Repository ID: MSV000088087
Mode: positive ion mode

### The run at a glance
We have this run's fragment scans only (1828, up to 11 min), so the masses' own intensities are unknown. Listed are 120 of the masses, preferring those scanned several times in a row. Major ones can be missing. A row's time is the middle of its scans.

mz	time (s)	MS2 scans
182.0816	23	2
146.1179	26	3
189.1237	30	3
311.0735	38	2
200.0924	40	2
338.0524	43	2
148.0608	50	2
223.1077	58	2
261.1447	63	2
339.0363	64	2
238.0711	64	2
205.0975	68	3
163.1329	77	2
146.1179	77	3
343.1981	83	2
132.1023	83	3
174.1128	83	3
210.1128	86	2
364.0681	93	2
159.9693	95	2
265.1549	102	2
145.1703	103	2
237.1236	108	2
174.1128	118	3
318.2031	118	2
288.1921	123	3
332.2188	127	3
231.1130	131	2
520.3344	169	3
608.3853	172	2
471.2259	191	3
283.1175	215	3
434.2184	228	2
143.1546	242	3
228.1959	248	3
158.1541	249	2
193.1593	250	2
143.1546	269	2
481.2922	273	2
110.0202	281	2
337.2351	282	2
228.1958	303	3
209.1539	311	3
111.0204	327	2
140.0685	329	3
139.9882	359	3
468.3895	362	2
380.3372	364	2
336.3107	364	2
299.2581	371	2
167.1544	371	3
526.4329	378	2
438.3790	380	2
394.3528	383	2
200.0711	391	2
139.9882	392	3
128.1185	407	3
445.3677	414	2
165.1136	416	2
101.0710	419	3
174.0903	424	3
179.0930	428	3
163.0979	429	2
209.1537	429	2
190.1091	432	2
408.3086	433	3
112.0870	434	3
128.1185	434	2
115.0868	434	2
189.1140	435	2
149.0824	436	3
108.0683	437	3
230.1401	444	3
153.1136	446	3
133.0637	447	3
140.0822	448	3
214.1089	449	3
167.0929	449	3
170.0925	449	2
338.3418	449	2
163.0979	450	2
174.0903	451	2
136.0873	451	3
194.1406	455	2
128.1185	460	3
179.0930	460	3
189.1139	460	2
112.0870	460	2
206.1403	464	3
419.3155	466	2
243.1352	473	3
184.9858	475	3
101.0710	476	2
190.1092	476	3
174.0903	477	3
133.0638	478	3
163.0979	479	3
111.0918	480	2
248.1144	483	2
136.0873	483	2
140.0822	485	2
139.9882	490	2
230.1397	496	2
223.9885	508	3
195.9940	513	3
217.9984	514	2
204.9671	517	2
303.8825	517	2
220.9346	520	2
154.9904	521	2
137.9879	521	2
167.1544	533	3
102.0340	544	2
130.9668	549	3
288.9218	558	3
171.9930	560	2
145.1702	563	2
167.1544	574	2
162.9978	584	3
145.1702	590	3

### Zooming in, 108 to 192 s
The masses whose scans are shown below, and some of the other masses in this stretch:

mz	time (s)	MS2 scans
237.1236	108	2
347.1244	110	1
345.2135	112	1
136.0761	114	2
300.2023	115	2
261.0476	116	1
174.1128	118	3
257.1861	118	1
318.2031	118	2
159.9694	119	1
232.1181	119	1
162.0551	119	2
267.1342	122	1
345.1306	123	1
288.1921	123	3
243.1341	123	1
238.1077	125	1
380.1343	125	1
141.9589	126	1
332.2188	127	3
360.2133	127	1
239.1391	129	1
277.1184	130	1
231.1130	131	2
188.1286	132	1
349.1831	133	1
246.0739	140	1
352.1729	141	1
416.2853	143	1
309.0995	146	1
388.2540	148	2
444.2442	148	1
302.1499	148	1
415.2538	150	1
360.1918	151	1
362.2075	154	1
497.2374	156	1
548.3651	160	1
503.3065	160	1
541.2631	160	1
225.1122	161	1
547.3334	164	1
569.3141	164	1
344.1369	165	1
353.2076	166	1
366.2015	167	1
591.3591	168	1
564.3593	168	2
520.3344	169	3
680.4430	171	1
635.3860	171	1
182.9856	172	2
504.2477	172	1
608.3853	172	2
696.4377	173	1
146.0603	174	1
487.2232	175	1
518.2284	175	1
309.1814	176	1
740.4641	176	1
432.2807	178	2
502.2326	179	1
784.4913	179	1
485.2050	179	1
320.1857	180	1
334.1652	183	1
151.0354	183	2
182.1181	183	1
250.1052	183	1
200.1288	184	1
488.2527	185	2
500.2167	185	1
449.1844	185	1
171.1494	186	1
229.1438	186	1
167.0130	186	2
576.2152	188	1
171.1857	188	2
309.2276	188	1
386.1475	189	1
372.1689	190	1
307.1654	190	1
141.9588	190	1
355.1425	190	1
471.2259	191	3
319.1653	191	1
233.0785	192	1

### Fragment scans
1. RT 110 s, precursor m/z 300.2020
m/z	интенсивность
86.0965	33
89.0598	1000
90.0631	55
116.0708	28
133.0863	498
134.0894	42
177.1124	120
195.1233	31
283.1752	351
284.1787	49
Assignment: [M+NH4]+ of C12H26O7: Hexaethylene glycol, OCCOCCOCCOCCOCCOCCO. Estimated probability 0.93.
Chance of each structure for C12H26O7 [M+NH4]+: Hexaethylene glycol, OCCOCCOCCOCCOCCOCCO: 0.93; other: 0.07
Peak formulas, by exact mass: 283.1752 = C12H27O7+ (NH3 lost); 133.0863 = C6H13O3+ (*CCOCCOCCO); 89.0598 = C4H9O2+ (*CCOCCO)

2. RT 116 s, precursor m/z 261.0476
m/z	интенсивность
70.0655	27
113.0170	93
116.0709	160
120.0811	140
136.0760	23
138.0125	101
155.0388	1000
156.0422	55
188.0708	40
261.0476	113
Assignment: Ion C8H13N4O2S2+, likely [M+H]+ of C8H12N4O2S2; structure open. Estimated probability 0.97.
Chance of each structure for C8H12N4O2S2 [M+H]+: NC(N)=Nc1nc(CSCCC(=O)O)cs1: 0.48; COC(=O)CSCc1csc(N=C(N)N)n1 (in silico): 0.08; other: 0.44
Peak formulas, by exact mass: 261.0476 = C8H13N4O2S2+ precursor; 155.0388 = C5H7N4S+; 138.0125 = C5H4N3S+; 116.0709 = C5H10NO2+; 113.0170 = C4H5N2S+

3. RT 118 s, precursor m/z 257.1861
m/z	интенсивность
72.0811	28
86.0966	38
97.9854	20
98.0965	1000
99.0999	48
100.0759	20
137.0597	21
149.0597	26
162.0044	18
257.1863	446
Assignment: Ion C13H25N2O3+, likely [M+H]+ of C13H24N2O3; structure open. Estimated probability 0.96. Likely class: Carboxylic acids and derivatives.
Peak formulas, by exact mass: 257.1863 = C13H25N2O3+ precursor; 98.0965 = C6H12N+

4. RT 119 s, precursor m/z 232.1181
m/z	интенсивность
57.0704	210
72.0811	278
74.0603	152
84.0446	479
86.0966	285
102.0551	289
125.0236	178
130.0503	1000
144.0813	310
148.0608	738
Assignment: Ion C10H18NO5+, likely [M+H]+ of C10H17NO5; structure open. Estimated probability 0.91. Likely class: Carboxylic acids and derivatives.
Chance of each structure for C10H17NO5 [M+H]+: CC(C)CC(=O)NC(CCC(=O)O)C(=O)O: 0.31; Glu-C5:0, CCCCC(=O)NC(CCC(=O)O)C(=O)O (in silico): 0.03; other: 0.66
Peak formulas, by exact mass: 148.0608 = C5H10NO4+ (C5H8O lost); 130.0503 = C5H8NO3+; 125.0236 = C6H5O3+; 102.0551 = C4H8NO2+; 86.0966 = C5H12N+; 84.0446 = C4H6NO+; 74.0603 = C3H8NO+; 72.0811 = C4H10N+; 57.0704 = C4H9+

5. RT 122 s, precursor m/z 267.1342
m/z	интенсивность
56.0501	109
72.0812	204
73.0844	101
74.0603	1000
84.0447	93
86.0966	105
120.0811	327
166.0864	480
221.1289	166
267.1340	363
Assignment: [M+H]+ of C13H18N2O4. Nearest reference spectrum H-Thr-Phe-OH, CC(O)C(N)C(=O)NC(Cc1ccccc1)C(=O)O; the fit is partial, so an isomer is as likely.
Peak formulas, by exact mass: 267.1340 = C13H19N2O4+ precursor; 221.1289 = C12H17N2O2+ (CH2O2 lost); 166.0864 = C9H12NO2+; 120.0811 = C8H10N+; 86.0966 = C5H12N+; 84.0447 = C4H6NO+; 74.0603 = C3H8NO+; 72.0812 = C4H10N+; 56.0501 = C3H6N+

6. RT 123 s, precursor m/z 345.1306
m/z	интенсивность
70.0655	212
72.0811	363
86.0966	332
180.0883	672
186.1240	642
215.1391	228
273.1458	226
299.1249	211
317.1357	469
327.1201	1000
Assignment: Best formula C15H16N6O4 as [M+H]+; not identified further.
Peak formulas, by exact mass: 327.1201 = C15H15N6O3+ (H2O lost); 317.1357 = C14H17N6O3+ (CO lost); 299.1249 = C14H15N6O2+ (CH2O2 lost); 273.1458 = C13H17N6O+ (C2O3 lost); 180.0883 = C7H10N5O+; 86.0966 = C5H12N+; 72.0811 = C4H10N+; 70.0655 = C4H8N+

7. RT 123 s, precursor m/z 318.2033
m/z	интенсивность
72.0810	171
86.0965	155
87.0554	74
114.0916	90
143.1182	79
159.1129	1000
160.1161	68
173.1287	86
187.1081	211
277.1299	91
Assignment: Ion C14H28N3O5+, likely [M+H]+ of C14H27N3O5; structure open. Estimated probability 0.96. Likely class: Carboxylic acids and derivatives.
Chance of each structure for C14H27N3O5 [M+H]+: Ser-Val-Leu, CC(C)CC(NC(=O)C(NC(=O)C(N)CO)C(C)C)C(=O)O: 0.14; Ser-Val-Ile, CCC(C)C(NC(=O)C(NC(=O)C(N)CO)C(C)C)C(=O)O: 0.12; other: 0.74
Peak formulas, by exact mass: 187.1081 = C8H15N2O3+; 173.1287 = C8H17N2O2+; 159.1129 = C7H15N2O2+; 143.1182 = C7H15N2O+; 114.0916 = C6H12NO+; 87.0554 = C3H7N2O+; 86.0965 = C5H12N+; 72.0810 = C4H10N+

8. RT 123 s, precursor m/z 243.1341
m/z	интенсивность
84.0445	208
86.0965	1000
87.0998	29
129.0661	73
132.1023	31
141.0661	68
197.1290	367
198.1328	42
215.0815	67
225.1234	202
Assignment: Level 3: related to the [M+H]+ ion of Pyroglutamylvaline, CC(C)C(NC(=O)C1CCC(=O)N1)C(=O)O, with +CH2 (+14.0157 Da). Formula C11H18N2O4, [M+H]+. The formula is firmer than the structure.
Peak formulas, by exact mass: 225.1234 = C11H17N2O3+ (H2O lost); 197.1290 = C10H17N2O2+ (CH2O2 lost); 132.1023 = C6H14NO2+; 129.0661 = C5H9N2O2+; 86.0965 = C5H12N+; 84.0445 = C4H6NO+

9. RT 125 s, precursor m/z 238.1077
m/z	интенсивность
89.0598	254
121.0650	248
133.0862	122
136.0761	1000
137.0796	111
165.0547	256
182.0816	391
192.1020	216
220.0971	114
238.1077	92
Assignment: Level 3: C12H15NO4 | [M+H]+ | CCC(=O)NC(Cc1ccc(O)cc1)C(=O)O or isomer.
Peak formulas, by exact mass: 238.1077 = C12H16NO4+ precursor; 220.0971 = C12H14NO3+ (H2O lost); 192.1020 = C11H14NO2+ (CH2O2 lost); 182.0816 = C9H12NO3+ (C3H4O lost); 165.0547 = C9H9O3+ (C3H7NO lost); 136.0761 = C8H10NO+; 133.0862 = C6H13O3+; 121.0650 = C8H9O+; 89.0598 = C4H9O2+

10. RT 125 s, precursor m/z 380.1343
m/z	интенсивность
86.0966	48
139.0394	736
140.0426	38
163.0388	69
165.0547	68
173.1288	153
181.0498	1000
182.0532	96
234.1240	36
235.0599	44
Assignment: Ion C18H22NO8+, likely [M+NH4]+ of C18H18O8; structure open. Estimated probability 0.97.
Peak formulas, by exact mass: 235.0599 = C12H11O5+; 181.0498 = C9H9O4+; 165.0547 = C9H9O3+; 163.0388 = C9H7O3+; 139.0394 = C7H7O3+

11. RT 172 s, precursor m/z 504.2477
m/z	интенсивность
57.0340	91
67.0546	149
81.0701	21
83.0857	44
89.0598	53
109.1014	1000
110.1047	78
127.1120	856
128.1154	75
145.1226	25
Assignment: Low-mass fragments fit 127.1120 C8H15O+, 109.1014 C8H13+, 89.0598 C4H9O2+, 67.0546 C5H7+, 57.0340 C3H5O+. Ranked ion formulas (unconfirmed): C20H42NO11S+, score 0.15. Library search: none.

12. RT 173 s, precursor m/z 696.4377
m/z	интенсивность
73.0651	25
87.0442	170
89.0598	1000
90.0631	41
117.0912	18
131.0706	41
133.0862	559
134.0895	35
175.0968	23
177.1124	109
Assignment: Likely HO-PEG15-OH, OCCOCCOCCOCCOCCOCCOCCOCCOCCOCCOCCOCCOCCOCCOCCO (C30H62O16, [M+NH4]+). Estimated probability 0.89.
Chance of each structure for C30H62O16 [M+NH4]+: HO-PEG15-OH, OCCOCCOCCOCCOCCOCCOCCOCCOCCOCCOCCOCCOCCOCCOCCO: 0.89; other: 0.11
Peak formulas, by exact mass: 177.1124 = C8H17O4+ (*CCOCCOCCOCCO); 133.0862 = C6H13O3+ (*CCOCCOCCO); 131.0706 = C6H11O3+; 89.0598 = C4H9O2+ (*CCOCCO); 87.0442 = C4H7O2+

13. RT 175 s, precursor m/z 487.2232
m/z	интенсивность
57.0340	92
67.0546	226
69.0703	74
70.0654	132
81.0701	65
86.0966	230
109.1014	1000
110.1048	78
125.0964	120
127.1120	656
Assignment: Ranked ion formulas (unconfirmed): C29H31N2O5+, score 0.58. Top candidate: [M+H]+ of C29H30N2O5. If C29H31N2O5+: assigned ions: 127.1120 C8H15O+, 125.0964 C8H13O+, 109.1014 C8H13+, 86.0966 C5H12N+, 81.0701 C6H9+, 70.0654 C4H8N+, 69.0703 C5H9+, 67.0546 C5H7+, 57.0340 C3H5O+. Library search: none.

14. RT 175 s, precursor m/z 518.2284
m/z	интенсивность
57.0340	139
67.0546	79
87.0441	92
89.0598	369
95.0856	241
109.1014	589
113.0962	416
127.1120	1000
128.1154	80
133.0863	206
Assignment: Low-mass fragments fit 133.0863 C6H13O3+, 127.1120 C8H15O+, 113.0962 C7H13O+, 109.1014 C8H13+, 95.0856 C7H11+, 89.0598 C4H9O2+, 87.0441 C4H7O2+, 67.0546 C5H7+, 57.0340 C3H5O+. Commonly read as 133.0863 (polyethylene glycol unit), 89.0598 (polyethylene glycol unit), though other structures fit. Ranked ion formulas (unconfirmed): C29H32N3O6+, score 0.21. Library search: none.

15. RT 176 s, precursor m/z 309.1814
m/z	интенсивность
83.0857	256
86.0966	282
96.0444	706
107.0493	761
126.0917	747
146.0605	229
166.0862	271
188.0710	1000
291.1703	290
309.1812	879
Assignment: Composition C16H25N2O4+; not identified further. A better scan would help confirm this. Estimated probability 0.94.
Peak formulas, by exact mass: 309.1812 = C16H25N2O4+ precursor; 291.1703 = C16H23N2O3+ (H2O lost); 166.0862 = C9H12NO2+; 146.0605 = C9H8NO+; 126.0917 = C7H12NO+; 107.0493 = C7H7O+; 96.0444 = C5H6NO+; 86.0966 = C5H12N+; 83.0857 = C6H11+

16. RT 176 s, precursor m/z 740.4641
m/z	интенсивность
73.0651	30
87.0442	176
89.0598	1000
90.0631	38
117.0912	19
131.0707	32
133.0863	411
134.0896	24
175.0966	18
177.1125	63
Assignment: Likely HO-PEG16-OH, OCCOCCOCCOCCOCCOCCOCCOCCOCCOCCOCCOCCOCCOCCOCCOCCO (C32H66O17, [M+NH4]+). Estimated probability 0.84. Likely class: Organooxygen compounds.
Chance of each structure for C32H66O17 [M+NH4]+: HO-PEG16-OH, OCCOCCOCCOCCOCCOCCOCCOCCOCCOCCOCCOCCOCCOCCOCCOCCO: 0.84; other: 0.16
Peak formulas, by exact mass: 177.1125 = C8H17O4+ (*CCOCCOCCOCCO); 133.0863 = C6H13O3+ (*CCOCCOCCO); 89.0598 = C4H9O2+ (*CCOCCO); 87.0442 = C4H7O2+

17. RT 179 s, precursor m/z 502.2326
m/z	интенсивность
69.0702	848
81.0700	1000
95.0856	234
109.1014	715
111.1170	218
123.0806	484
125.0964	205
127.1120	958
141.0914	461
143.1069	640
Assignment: Ion C21H36N5O7S+, likely [M+H]+ of C21H35N5O7S; structure open. A better scan would help confirm this. Estimated probability 0.84.
Peak formulas, by exact mass: 143.1069 = C8H15O2+; 141.0914 = C8H13O2+; 127.1120 = C8H15O+; 125.0964 = C8H13O+; 123.0806 = C8H11O+; 111.1170 = C8H15+; 109.1014 = C8H13+; 95.0856 = C7H11+; 81.0700 = C6H9+; 69.0702 = C5H9+

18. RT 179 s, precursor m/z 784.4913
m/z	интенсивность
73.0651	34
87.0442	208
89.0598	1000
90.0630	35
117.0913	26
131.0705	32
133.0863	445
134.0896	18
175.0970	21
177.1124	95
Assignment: Likely HO-PEG17-OH, OCCOCCOCCOCCOCCOCCOCCOCCOCCOCCOCCOCCOCCOCCOCCOCCOCCO (C34H70O18, [M+NH4]+). Estimated probability 0.87. Likely class: Organooxygen compounds.
Chance of each structure for C34H70O18 [M+NH4]+: HO-PEG17-OH, OCCOCCOCCOCCOCCOCCOCCOCCOCCOCCOCCOCCOCCOCCOCCOCCOCCO: 0.87; other: 0.13
Peak formulas, by exact mass: 177.1124 = C8H17O4+ (*CCOCCOCCOCCO); 133.0863 = C6H13O3+ (*CCOCCOCCO); 89.0598 = C4H9O2+ (*CCOCCO); 87.0442 = C4H7O2+

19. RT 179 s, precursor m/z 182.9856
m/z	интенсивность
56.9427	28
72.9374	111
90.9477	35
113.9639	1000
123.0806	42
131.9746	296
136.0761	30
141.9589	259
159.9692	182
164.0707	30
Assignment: Reads as inorganic or metal-containing ion. Estimated probability 0.80.

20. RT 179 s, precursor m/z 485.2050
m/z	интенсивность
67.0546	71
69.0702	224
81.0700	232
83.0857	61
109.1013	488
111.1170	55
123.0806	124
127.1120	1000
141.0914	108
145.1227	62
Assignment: Low-mass fragments fit 145.1227 C8H17O2+, 141.0914 C8H13O2+, 127.1120 C8H15O+, 123.0806 C8H11O+, 111.1170 C8H15+, 109.1013 C8H13+, 83.0857 C6H11+, 81.0700 C6H9+, 69.0702 C5H9+, 67.0546 C5H7+. Formula: undetermined. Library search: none.

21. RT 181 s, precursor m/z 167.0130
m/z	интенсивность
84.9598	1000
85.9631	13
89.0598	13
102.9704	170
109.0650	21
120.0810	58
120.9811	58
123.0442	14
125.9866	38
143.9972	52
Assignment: Reads as inorganic or metal-containing ion. Estimated probability 0.80.

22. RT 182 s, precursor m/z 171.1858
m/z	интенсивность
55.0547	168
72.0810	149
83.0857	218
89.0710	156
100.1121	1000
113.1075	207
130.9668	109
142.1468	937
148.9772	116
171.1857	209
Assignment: Ion C10H23N2+, likely [M+H]+ of C10H22N2; structure open. Estimated probability 0.87.
Chance of each structure for C10H22N2 [M+H]+: N,N,N',N'-tetraethylethene-1,2-diamine, CCN(C=CN(CC)CC)CC: 0.15; other: 0.85
Peak formulas, by exact mass: 171.1857 = C10H23N2+ precursor; 113.1075 = C6H13N2+ (C4H10 lost); 100.1121 = C6H14N+ (C4H9N lost); 83.0857 = C6H11+ (C4H12N2 lost); 72.0810 = C4H10N+ (C6H13N lost); 55.0547 = C4H7+

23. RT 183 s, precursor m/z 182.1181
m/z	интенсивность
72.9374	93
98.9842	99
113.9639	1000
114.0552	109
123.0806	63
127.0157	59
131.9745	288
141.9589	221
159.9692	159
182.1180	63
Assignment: Best ion formula, uncertain: C10H16NO2+. A better scan would help confirm this. Some main peaks are unassigned, so the spectrum may be mixed.

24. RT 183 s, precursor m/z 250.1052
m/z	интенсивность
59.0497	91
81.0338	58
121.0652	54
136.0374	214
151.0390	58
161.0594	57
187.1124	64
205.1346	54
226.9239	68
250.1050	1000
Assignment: Ion C11H17NNaO4+, likely [M+Na]+ of C11H17NO4; structure open. This ion alone may not settle the call. Estimated probability 0.90.
Peak formulas, by exact mass: 250.1050 = C11H17NNaO4+ precursor; 161.0594 = C10H9O2+; 151.0390 = C8H7O3+; 136.0374 = C5H7NNaO2+; 121.0652 = C8H9O+; 81.0338 = C5H5O+; 59.0497 = C3H7O+

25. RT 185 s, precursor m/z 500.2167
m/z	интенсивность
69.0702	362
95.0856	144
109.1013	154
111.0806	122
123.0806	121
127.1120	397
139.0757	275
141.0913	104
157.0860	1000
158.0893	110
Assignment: Low-mass fragments fit 157.0860 C8H13O3+, 141.0913 C8H13O2+, 139.0757 C8H11O2+, 127.1120 C8H15O+, 123.0806 C8H11O+, 111.0806 C7H11O+, 109.1013 C8H13+, 95.0856 C7H11+, 69.0702 C5H9+. Ranked ion formulas (unconfirmed): C20H38NO11S+, score 0.19. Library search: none.

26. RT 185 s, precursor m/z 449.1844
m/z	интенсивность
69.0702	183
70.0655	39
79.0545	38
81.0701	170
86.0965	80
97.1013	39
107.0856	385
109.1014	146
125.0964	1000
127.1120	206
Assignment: Low-mass fragments fit 127.1120 C8H15O+, 125.0964 C8H13O+, 109.1014 C8H13+, 107.0856 C8H11+, 86.0965 C5H12N+, 81.0701 C6H9+, 69.0702 C5H9+. Ranked ion formulas (unconfirmed): C23H30ClN2O5+, score 0.08; C22H30N2O6P+, score 0.08. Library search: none.

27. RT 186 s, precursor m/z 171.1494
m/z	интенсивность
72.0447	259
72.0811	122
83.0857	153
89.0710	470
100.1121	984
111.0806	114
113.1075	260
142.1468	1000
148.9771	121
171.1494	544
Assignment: Ion C9H19N2O+, likely [M+H]+ of C9H18N2O; structure open. Estimated probability 0.82.
Peak formulas, by exact mass: 171.1494 = C9H19N2O+ precursor; 113.1075 = C6H13N2+ (C3H6O lost); 111.0806 = C7H11O+ (C2H8N2 lost); 100.1121 = C6H14N+ (C3H5NO lost); 89.0710 = C3H9N2O+ (C6H10 lost); 83.0857 = C6H11+ (C3H8N2O lost); 72.0811 = C4H10N+ (C5H9NO lost); 72.0447 = C3H6NO+ (C6H13N lost)

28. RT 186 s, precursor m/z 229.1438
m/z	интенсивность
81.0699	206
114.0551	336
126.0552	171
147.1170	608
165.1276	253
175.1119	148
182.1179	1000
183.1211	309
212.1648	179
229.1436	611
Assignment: Mass differences fit 3 H2O to 175.1119, CH2O2 + H2O to 165.1276. Low-mass fragments fit 165.1276 C11H17O+, 81.0699 C6H9+. Formula: undetermined. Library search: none.

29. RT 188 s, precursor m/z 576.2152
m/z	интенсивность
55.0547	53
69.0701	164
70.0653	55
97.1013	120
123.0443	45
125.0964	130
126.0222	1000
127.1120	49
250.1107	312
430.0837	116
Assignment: Low-mass fragments fit 125.0964 C8H13O+, 97.1013 C7H13+, 70.0653 C4H8N+, 69.0701 C5H9+, 55.0547 C4H7+. Formula: undetermined. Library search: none.

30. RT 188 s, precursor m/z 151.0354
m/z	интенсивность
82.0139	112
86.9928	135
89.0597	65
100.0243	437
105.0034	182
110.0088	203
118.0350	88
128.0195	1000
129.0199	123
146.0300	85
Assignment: Reads as magnesium adduct ion (MgC5H7N2O2+). Estimated probability 0.79.

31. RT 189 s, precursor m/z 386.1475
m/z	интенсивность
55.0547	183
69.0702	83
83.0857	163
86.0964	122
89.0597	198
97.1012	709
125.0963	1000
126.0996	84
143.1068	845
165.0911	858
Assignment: Ranked ion formulas (unconfirmed): C14H28NO9S+, score 0.61. If C14H28NO9S+: assigned ions: 165.0911 C10H13O2+, 143.1068 C8H15O2+, 125.0963 C8H13O+, 97.1012 C7H13+, 89.0597 C4H9O2+, 83.0857 C6H11+, 69.0702 C5H9+, 55.0547 C4H7+. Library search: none.

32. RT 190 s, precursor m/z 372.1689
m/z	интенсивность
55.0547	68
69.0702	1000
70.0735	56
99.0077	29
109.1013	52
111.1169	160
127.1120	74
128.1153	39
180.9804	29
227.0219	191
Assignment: Low-mass fragments fit 127.1120 C8H15O+, 111.1169 C8H15+, 109.1013 C8H13+, 69.0702 C5H9+, 55.0547 C4H7+. Ranked ion formulas (unconfirmed): C14H30NO8S+, score 0.27. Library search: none.

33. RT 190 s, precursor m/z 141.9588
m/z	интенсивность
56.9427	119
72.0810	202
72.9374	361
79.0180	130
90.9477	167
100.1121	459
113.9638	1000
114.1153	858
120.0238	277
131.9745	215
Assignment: Reads as inorganic or metal-containing ion. Estimated probability 0.80.

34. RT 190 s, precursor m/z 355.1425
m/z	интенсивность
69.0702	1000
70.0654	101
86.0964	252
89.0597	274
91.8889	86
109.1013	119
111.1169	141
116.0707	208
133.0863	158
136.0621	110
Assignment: Low-mass fragments fit 136.0621 C5H6N5+, 133.0863 C6H13O3+, 116.0707 C5H10NO2+, 111.1169 C8H15+, 109.1013 C8H13+, 89.0597 C4H9O2+, 86.0964 C5H12N+, 70.0654 C4H8N+, 69.0702 C5H9+. Commonly read as 133.0863 (polyethylene glycol unit), 89.0597 (polyethylene glycol unit), 86.0964 (leucine or isoleucine immonium), though other structures fit. Formula: undetermined. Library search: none.

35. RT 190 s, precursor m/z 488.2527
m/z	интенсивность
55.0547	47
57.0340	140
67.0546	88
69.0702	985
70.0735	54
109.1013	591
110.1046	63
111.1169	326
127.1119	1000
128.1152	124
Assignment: Best ion formula, uncertain: C20H42NO10S+. This ion alone may not settle the call. Estimated probability 0.72.
Peak formulas, by exact mass: 127.1119 = C8H15O+; 111.1169 = C8H15+; 109.1013 = C8H13+; 69.0702 = C5H9+; 67.0546 = C5H7+; 57.0340 = C3H5O+; 55.0547 = C4H7+

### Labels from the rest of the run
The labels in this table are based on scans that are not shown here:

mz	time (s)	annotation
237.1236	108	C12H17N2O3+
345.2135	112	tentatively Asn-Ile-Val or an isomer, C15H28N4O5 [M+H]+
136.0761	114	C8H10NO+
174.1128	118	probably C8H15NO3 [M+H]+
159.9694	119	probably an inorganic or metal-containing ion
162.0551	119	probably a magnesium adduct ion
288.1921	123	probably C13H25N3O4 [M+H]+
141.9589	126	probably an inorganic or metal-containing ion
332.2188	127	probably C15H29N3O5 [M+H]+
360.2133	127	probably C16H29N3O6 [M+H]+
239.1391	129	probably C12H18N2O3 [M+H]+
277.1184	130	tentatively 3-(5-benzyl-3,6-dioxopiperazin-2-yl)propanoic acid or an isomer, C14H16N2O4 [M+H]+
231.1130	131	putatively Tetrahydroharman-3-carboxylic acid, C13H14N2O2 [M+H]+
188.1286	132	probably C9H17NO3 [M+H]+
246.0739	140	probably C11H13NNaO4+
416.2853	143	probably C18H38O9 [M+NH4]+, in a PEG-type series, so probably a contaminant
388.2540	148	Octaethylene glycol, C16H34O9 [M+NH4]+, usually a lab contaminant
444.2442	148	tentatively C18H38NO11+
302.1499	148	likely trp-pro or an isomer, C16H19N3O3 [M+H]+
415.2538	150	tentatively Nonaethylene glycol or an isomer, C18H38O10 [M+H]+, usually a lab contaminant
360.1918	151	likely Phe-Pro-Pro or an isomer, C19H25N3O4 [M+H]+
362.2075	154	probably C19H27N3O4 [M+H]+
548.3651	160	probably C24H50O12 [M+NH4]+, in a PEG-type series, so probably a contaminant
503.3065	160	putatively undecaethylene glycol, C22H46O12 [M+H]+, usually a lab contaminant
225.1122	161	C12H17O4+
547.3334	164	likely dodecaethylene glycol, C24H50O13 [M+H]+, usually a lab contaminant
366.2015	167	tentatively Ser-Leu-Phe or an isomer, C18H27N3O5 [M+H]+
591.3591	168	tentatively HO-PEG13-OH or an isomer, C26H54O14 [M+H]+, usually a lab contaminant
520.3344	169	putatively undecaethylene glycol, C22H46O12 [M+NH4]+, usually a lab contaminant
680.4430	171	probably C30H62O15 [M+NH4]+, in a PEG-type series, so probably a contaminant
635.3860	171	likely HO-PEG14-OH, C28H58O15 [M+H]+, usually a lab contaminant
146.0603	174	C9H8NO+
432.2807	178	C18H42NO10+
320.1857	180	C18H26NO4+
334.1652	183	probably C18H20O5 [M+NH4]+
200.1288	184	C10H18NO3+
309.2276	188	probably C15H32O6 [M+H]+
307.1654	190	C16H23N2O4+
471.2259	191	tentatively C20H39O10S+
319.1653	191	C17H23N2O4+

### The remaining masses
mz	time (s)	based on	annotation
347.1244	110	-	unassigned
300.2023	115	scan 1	Hexaethylene glycol, C12H26O7 [M+NH4]+, usually a lab contaminant
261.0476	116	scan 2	probably C8H12N4O2S2 [M+H]+
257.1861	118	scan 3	probably C13H24N2O3 [M+H]+
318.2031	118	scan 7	probably C14H27N3O5 [M+H]+
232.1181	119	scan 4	probably C10H17NO5 [M+H]+
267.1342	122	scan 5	tentatively H-Thr-Phe-OH or an isomer, C13H18N2O4 [M+H]+
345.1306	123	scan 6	probably C15H16N6O4 [M+H]+
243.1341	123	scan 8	probably C11H18N2O4 [M+H]+
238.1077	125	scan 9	tentatively CCC(=O)NC(Cc1ccc(O)cc1)C(=O)O or an isomer, C12H15NO4 [M+H]+
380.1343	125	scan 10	probably C18H18O8 [M+NH4]+
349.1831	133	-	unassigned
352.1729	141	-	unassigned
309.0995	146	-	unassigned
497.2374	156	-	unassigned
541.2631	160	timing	probably [M+K]+ of the molecule that gives 503.3065 (putatively undecaethylene glycol), usually a lab contaminant
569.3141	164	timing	probably [M+Na]+ of the molecule that gives 547.3334 (likely dodecaethylene glycol), usually a lab contaminant
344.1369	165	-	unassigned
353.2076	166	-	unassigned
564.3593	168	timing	probably [M+NH4]+ of the molecule that gives 547.3334 (likely dodecaethylene glycol), usually a lab contaminant
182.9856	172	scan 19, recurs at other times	probably an inorganic or metal-containing ion (perhaps background, or a peak's tail)
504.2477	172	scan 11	unassigned
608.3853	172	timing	probably [M+NH4]+ of the molecule that gives 591.3591 (tentatively HO-PEG13-OH or an isomer), usually a lab contaminant
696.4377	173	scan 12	likely HO-PEG15-OH, C30H62O16 [M+NH4]+, usually a lab contaminant
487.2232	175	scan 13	unassigned
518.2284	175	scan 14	unassigned
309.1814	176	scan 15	probably C16H25N2O4+
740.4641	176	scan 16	likely HO-PEG16-OH, C32H66O17 [M+NH4]+, usually a lab contaminant
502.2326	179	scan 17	probably C21H35N5O7S [M+H]+
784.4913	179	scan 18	likely HO-PEG17-OH, C34H70O18 [M+NH4]+, usually a lab contaminant
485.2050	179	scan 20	unassigned
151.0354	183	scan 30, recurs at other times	probably a magnesium adduct ion (perhaps background, or a peak's tail)
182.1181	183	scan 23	tentatively C10H16NO2+ (the spectrum may be mixed)
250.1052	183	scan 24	probably C11H17NO4 [M+Na]+
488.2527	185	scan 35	tentatively C20H42NO10S+
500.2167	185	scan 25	unassigned
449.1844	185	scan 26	unassigned
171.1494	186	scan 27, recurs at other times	probably C9H18N2O [M+H]+ (perhaps background, or a peak's tail)
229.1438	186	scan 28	unassigned
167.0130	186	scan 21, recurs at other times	probably an inorganic or metal-containing ion (perhaps background, or a peak's tail)
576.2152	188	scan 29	unassigned
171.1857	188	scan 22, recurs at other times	probably C10H22N2 [M+H]+ (perhaps background, or a peak's tail)
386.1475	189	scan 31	unassigned
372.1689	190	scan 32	unassigned
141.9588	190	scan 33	probably an inorganic or metal-containing ion
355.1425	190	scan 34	unassigned
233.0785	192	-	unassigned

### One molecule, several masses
- At 160 s, 2 masses probably come from one molecule, putatively undecaethylene glycol (C22H46O12), usually a lab contaminant: 503.3065 [M+H]+ and 541.2631 [M+K]+.
- At 164 s, 3 masses probably come from one molecule, likely dodecaethylene glycol (C24H50O13), usually a lab contaminant: 547.3334 [M+H]+, 569.3141 [M+Na]+ and 564.3593 [M+NH4]+.
- At 168 s, 2 masses probably come from one molecule, tentatively HO-PEG13-OH or an isomer (C26H54O14), usually a lab contaminant: 591.3591 [M+H]+ and 608.3853 [M+NH4]+.